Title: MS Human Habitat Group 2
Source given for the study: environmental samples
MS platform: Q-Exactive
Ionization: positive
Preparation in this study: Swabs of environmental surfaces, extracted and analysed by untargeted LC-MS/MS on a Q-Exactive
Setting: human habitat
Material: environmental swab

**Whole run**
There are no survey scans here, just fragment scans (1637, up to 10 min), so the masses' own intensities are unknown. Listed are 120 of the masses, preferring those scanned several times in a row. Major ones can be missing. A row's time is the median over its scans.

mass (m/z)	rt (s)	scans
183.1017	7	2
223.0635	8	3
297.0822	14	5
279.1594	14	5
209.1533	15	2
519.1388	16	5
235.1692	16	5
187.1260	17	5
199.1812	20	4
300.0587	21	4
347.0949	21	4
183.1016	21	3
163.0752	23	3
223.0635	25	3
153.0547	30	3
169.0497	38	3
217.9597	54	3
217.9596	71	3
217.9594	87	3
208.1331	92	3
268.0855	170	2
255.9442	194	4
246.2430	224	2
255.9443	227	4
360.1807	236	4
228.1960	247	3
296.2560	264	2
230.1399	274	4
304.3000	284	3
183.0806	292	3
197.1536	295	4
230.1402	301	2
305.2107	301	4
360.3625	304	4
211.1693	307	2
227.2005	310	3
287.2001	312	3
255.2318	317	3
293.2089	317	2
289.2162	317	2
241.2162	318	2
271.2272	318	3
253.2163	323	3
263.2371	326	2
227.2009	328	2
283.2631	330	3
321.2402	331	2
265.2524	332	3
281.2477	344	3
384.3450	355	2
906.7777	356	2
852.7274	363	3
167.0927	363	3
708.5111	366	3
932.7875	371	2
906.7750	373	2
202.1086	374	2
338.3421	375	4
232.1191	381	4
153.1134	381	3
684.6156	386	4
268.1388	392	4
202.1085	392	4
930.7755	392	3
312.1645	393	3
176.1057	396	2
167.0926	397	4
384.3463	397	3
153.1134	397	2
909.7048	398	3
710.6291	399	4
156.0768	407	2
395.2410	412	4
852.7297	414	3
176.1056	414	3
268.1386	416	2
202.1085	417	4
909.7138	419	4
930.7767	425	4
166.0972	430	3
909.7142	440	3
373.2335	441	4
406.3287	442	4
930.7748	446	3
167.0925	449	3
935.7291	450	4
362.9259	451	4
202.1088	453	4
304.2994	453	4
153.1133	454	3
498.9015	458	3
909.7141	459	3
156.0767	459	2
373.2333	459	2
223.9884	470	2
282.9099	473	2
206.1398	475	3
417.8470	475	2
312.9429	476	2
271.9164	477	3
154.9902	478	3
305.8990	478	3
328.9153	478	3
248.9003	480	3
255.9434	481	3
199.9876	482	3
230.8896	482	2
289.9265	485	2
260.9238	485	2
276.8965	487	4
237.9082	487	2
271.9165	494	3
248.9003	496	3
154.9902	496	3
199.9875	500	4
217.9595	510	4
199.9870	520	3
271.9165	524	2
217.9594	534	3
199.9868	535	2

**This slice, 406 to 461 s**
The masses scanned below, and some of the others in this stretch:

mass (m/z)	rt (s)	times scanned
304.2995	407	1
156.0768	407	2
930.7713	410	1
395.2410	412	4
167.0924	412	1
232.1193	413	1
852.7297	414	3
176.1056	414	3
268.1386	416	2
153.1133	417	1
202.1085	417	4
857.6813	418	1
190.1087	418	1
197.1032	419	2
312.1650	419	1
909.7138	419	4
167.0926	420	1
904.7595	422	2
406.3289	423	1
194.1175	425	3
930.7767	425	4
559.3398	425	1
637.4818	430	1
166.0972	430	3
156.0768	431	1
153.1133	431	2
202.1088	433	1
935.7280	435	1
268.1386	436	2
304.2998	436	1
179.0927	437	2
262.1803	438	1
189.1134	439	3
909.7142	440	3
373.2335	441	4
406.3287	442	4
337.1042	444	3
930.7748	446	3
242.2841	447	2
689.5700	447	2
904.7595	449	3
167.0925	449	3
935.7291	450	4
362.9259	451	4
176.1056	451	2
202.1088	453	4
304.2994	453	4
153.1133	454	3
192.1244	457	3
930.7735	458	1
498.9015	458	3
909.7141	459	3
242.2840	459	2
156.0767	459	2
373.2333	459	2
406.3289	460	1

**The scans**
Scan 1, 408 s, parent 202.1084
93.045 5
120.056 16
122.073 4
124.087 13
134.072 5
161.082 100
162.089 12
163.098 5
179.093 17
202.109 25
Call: Best ion formula, uncertain: C10H12N5+. This ion alone may not settle the call.
Peaks: 93.045 C5H5N2+; 120.056 C6H6N3+; 124.087 C6H10N3+; 134.072 C7H8N3+; 161.082 C8H9N4+; 163.098 C8H11N4+; 202.109 C10H12N5+ precursor

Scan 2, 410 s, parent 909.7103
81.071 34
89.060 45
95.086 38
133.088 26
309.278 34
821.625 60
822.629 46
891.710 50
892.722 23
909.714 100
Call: Small ions: 95.086 C7H11+, 89.060 C4H9O2+. Possible markers: 89.060 (polyethylene glycol unit).

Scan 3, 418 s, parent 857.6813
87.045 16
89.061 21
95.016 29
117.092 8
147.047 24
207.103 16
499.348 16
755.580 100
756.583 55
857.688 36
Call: Best ion formula, uncertain: C51H94NaO8+. This ion alone may not settle the call.

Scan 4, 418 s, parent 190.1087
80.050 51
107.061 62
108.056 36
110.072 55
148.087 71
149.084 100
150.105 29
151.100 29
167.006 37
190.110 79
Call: The ion is C9H12N5+.
Peaks: 80.050 C5H6N+; 107.061 C6H7N2+; 108.056 C5H6N3+; 110.072 C5H8N3+; 148.087 C8H10N3+; 190.110 C9H12N5+ precursor

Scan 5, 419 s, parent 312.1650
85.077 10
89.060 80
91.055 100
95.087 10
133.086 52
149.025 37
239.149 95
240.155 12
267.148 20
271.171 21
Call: Small ions: 133.086 C6H13O3+, 91.055 C7H7+, 89.060 C4H9O2+. Possible markers: 133.086 (polyethylene glycol unit), 91.055 (benzyl or tropylium), 89.060 (polyethylene glycol unit). Candidate ion formulas, none certain: C12H26NO8+ 0.44.

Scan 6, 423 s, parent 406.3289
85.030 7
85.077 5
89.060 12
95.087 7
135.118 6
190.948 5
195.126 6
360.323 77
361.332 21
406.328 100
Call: Best ion formula, uncertain: C23H45NNaO3+. This ion alone may not settle the call.

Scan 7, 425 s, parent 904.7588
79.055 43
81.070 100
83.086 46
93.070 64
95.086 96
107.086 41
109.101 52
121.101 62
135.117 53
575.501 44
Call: Best ion formula, uncertain: C53H103NNaO8+. This ion alone may not settle the call.
Peaks: 79.055 C6H7+; 81.070 C6H9+; 83.086 C6H11+; 93.070 C7H9+; 95.086 C7H11+; 107.086 C8H11+; 109.101 C8H13+; 121.101 C9H13+; 135.117 C10H15+; 575.501 C35H68NaO4+

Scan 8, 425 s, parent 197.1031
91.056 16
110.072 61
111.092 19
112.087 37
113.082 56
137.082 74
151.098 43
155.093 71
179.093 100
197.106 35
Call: C8H13N4O2+; most likely C8H12N4O2 as [M+H]+. No structure assigned.
Peaks: 110.072 C5H8N3+; 111.092 C6H11N2+; 112.087 C5H10N3+; 113.082 C4H9N4+; 137.082 C6H9N4+; 151.098 C7H11N4+; 155.093 C6H11N4O+; 179.093 C8H11N4O+

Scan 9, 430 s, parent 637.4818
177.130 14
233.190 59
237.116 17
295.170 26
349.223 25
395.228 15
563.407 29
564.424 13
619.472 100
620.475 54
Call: Best ion formula, uncertain: C39H66NaO5+.
Peaks: 233.190 C16H25O+; 295.170 C20H23O2+; 563.407 C35H56NaO4+; 619.472 C39H64NaO4+

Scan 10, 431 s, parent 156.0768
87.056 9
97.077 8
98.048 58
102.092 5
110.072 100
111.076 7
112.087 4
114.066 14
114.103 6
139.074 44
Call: C6H10N3O2+; most likely C6H9N3O2 as [M+H]+. No structure assigned.
Peaks: 87.056 C3H7N2O+; 110.072 C5H8N3+; 112.087 C5H10N3+; 114.066 C4H8N3O+; 139.074 C6H9N3O+•

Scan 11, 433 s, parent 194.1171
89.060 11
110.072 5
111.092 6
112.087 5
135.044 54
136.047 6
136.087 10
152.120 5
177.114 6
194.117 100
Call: Best ion formula, uncertain: C11H16NO2+. This scan alone may not settle the call.
Peaks: 135.044 C8H7O2+; 194.117 C11H16NO2+ precursor

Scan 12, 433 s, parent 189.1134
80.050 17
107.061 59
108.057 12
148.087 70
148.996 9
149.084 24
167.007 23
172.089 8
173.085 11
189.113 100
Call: Best ion formula, uncertain: C10H13N4+.
Peaks: 80.050 C5H6N+; 107.061 C6H7N2+; 148.087 C8H10N3+; 189.113 C10H13N4+ precursor

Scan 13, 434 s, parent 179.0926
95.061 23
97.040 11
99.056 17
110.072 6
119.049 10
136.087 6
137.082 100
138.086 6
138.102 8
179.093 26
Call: C8H11N4O+; most likely C8H10N4O as [M+H]+. No structure assigned.
Peaks: 95.061 C5H7N2+; 97.040 C4H5N2O+; 99.056 C4H7N2O+; 110.072 C5H8N3+; 136.087 C7H10N3+; 137.082 C6H9N4+; 179.093 C8H11N4O+ precursor

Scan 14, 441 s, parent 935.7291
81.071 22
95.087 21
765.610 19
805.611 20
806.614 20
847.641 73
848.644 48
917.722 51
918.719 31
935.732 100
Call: Mass differences fit H2O to 917.722.

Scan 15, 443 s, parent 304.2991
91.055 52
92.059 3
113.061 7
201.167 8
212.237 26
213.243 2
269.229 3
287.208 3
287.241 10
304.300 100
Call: Likely Benzododecinium, CCCCCCCCCCCC[N+](C)(C)Cc1ccccc1 or a close isomer (C21H38N, [M]+). Class: Benzene and substituted derivatives. This scan alone may not settle the call.
Peaks: 91.055 C7H7+; 212.237 C14H30N+; 304.300 C21H38N+ precursor

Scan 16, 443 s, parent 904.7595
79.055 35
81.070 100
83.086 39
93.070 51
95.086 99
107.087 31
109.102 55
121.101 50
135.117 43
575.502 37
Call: Small ions: 135.117 C10H15+, 121.101 C9H13+, 109.102 C8H13+, 95.086 C7H11+, 93.070 C7H9+, 83.086 C6H11+, 81.070 C6H9+, 79.055 C6H7+.

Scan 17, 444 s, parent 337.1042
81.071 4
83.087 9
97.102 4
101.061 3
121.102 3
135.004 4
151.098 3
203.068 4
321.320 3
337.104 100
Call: Best ion formula, uncertain: C18H18NaO5+. This scan alone may not settle the call.

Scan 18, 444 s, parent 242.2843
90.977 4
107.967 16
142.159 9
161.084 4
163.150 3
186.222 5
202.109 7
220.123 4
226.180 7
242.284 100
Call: The ion is C16H36N+.

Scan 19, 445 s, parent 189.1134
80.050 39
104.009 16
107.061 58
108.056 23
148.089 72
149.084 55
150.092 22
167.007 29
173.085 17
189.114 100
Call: Best ion formula, uncertain: C10H13N4+.

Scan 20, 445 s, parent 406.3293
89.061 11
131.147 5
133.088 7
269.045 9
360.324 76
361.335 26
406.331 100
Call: Best ion formula, uncertain: C23H45NNaO3+.

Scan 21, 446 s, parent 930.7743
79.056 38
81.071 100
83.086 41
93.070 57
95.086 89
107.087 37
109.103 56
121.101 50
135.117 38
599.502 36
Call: C57H104NO8+; most likely C57H100O8 as [M+NH4]+. No structure assigned.

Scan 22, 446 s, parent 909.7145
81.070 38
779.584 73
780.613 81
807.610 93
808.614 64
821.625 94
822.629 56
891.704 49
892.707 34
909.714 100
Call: Small ions: 81.070 C6H9+.

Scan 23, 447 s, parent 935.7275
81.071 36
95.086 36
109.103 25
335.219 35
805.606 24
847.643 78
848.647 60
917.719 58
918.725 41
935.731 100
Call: Elutes with scan 21, and the two masses fit one molecule, C57H100O8, as [M+NH4]+ there and [M+Na]+ here. That would make the ion C57H100NaO8+.

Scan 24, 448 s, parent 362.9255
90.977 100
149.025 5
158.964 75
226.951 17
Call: Reads as salt cluster ion.

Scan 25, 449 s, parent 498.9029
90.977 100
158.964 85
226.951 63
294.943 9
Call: Reads as salt cluster ion.

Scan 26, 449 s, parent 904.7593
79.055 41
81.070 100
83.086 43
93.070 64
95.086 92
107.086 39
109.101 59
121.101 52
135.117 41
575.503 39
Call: Small ions: 135.117 C10H15+, 121.101 C9H13+, 109.101 C8H13+, 107.086 C8H11+, 95.086 C7H11+, 93.070 C7H9+, 83.086 C6H11+, 81.070 C6H9+, 79.055 C6H7+.

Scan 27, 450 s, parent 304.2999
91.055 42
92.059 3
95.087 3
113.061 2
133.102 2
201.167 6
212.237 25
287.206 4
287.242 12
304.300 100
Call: The ion is C21H38N+. This scan alone may not settle the call.

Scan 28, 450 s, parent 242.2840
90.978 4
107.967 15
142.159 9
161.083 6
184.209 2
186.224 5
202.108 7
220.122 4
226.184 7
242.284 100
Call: The ion is C16H36N+.

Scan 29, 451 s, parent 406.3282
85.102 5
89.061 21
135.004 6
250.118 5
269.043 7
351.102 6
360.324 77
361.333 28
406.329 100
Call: [M+Na]+ of C23H45NO3; a weak lead is 4-hydroxy-1-octadecylpyrrolidine-2-carboxylic acid, CCCCCCCCCCCCCCCCCCN1CC(O)CC1C(=O)O or something close to it.
Peaks: 85.102 C6H13+; 360.324 C22H43NNaO+; 406.329 C23H45NNaO3+ precursor

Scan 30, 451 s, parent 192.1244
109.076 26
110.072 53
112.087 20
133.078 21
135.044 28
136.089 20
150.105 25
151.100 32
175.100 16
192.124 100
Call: The ion is C9H14N5+. This scan alone may not settle the call.

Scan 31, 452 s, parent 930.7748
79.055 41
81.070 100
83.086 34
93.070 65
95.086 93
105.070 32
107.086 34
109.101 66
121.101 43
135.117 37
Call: Best ion formula, uncertain: C57H104NO8+.
Peaks: 79.055 C6H7+; 81.070 C6H9+; 83.086 C6H11+; 93.070 C7H9+; 95.086 C7H11+; 105.070 C8H9+; 107.086 C8H11+; 109.101 C8H13+; 121.101 C9H13+; 135.117 C10H15+

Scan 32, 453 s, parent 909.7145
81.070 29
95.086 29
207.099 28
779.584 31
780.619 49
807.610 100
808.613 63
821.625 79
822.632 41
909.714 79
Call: Small ions: 95.086 C7H11+, 81.070 C6H9+.

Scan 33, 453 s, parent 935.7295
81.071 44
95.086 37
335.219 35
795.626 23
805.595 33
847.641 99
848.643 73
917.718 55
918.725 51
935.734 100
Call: Appears at about the same time as scan 21, and together they fit one molecule, C57H100O8, as [M+NH4]+ there and [M+Na]+ here. That would make the ion C57H100NaO8+.

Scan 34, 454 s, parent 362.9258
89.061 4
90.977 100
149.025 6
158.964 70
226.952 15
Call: Reads as salt cluster ion.

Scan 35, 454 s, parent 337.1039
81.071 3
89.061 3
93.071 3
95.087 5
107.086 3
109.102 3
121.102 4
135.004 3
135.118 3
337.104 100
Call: Best ion formula, uncertain: C18H18NaO5+. This scan alone may not settle the call.
Peaks: 81.071 C6H9+; 93.071 C7H9+; 95.087 C7H11+; 107.086 C8H11+; 109.102 C8H13+; 121.102 C9H13+; 135.118 C10H15+; 337.104 C18H18NaO5+ precursor

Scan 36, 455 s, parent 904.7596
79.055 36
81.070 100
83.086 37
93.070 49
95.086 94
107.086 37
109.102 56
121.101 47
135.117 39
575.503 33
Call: Best ion formula, uncertain: C53H103NNaO8+. This ion alone may not settle the call.
Peaks: 79.055 C6H7+; 81.070 C6H9+; 83.086 C6H11+; 93.070 C7H9+; 95.086 C7H11+; 107.086 C8H11+; 109.102 C8H13+; 121.101 C9H13+; 135.117 C10H15+; 575.503 C35H68NaO4+

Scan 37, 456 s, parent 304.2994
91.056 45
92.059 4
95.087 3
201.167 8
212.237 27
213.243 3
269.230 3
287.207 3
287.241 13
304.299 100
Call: The ion is C21H38N+. This scan alone may not settle the call.

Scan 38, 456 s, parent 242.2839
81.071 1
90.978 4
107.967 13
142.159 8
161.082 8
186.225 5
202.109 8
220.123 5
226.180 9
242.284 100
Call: The ion is C16H36N+.

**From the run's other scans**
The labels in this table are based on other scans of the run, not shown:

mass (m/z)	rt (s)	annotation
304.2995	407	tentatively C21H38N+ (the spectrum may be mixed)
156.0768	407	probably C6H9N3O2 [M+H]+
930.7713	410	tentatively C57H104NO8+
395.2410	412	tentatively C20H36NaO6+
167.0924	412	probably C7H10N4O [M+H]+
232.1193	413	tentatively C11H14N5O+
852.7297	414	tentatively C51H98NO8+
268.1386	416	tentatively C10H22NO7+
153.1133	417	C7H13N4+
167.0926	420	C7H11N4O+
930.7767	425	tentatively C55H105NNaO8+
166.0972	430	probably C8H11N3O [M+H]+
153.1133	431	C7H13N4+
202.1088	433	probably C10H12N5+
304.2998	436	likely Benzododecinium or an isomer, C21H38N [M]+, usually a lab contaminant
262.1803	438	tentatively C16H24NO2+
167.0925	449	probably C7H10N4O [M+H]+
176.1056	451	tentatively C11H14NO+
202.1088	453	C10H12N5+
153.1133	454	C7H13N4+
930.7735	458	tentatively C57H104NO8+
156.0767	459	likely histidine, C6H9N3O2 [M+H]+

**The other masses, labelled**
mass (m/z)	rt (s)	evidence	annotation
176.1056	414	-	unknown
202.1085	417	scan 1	tentatively C10H12N5+
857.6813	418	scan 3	tentatively C51H94NaO8+
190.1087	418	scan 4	C9H12N5+
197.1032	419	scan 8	probably C8H12N4O2 [M+H]+
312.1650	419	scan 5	unknown
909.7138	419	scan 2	unknown
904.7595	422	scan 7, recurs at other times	tentatively C53H103NNaO8+ (perhaps background, or a peak's tail)
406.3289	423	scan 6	tentatively C23H45NNaO3+
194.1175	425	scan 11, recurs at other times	tentatively C11H16NO2+ (perhaps background, or a peak's tail)
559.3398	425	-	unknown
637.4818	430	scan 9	tentatively C39H66NaO5+
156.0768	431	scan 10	probably C6H9N3O2 [M+H]+
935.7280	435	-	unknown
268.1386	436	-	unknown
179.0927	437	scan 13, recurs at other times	probably C8H10N4O [M+H]+ (perhaps background, or a peak's tail)
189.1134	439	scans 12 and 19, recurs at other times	tentatively C10H13N4+ (perhaps background, or a peak's tail)
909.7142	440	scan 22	unknown
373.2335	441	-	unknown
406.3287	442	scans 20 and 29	tentatively 4-hydroxy-1-octadecylpyrrolidine-2-carboxylic acid or an isomer, C23H45NO3 [M+Na]+
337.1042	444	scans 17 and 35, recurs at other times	tentatively C18H18NaO5+ (perhaps background, or a peak's tail)
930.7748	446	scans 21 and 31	probably C57H100O8 [M+NH4]+
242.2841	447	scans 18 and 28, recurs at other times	probably C16H36N+ (perhaps background, or a peak's tail)
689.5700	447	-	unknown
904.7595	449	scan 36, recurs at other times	tentatively C53H103NNaO8+ (perhaps background, or a peak's tail)
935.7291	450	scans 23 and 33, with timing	probably [M+Na]+ of the molecule that gives 930.7748 (C57H100O8)
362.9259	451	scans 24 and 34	probably a salt cluster ion
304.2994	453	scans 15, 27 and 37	likely Benzododecinium or an isomer, C21H38N [M]+, usually a lab contaminant
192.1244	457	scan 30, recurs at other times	probably C9H14N5+ (perhaps background, or a peak's tail)
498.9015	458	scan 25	probably a salt cluster ion
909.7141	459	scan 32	unknown
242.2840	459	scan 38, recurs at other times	probably C16H36N+ (perhaps background, or a peak's tail)
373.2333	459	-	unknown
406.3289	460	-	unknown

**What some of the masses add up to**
- At 446 s, 2 masses probably come from one molecule, C57H100O8: 930.7748 [M+NH4]+ and 935.7291 [M+Na]+.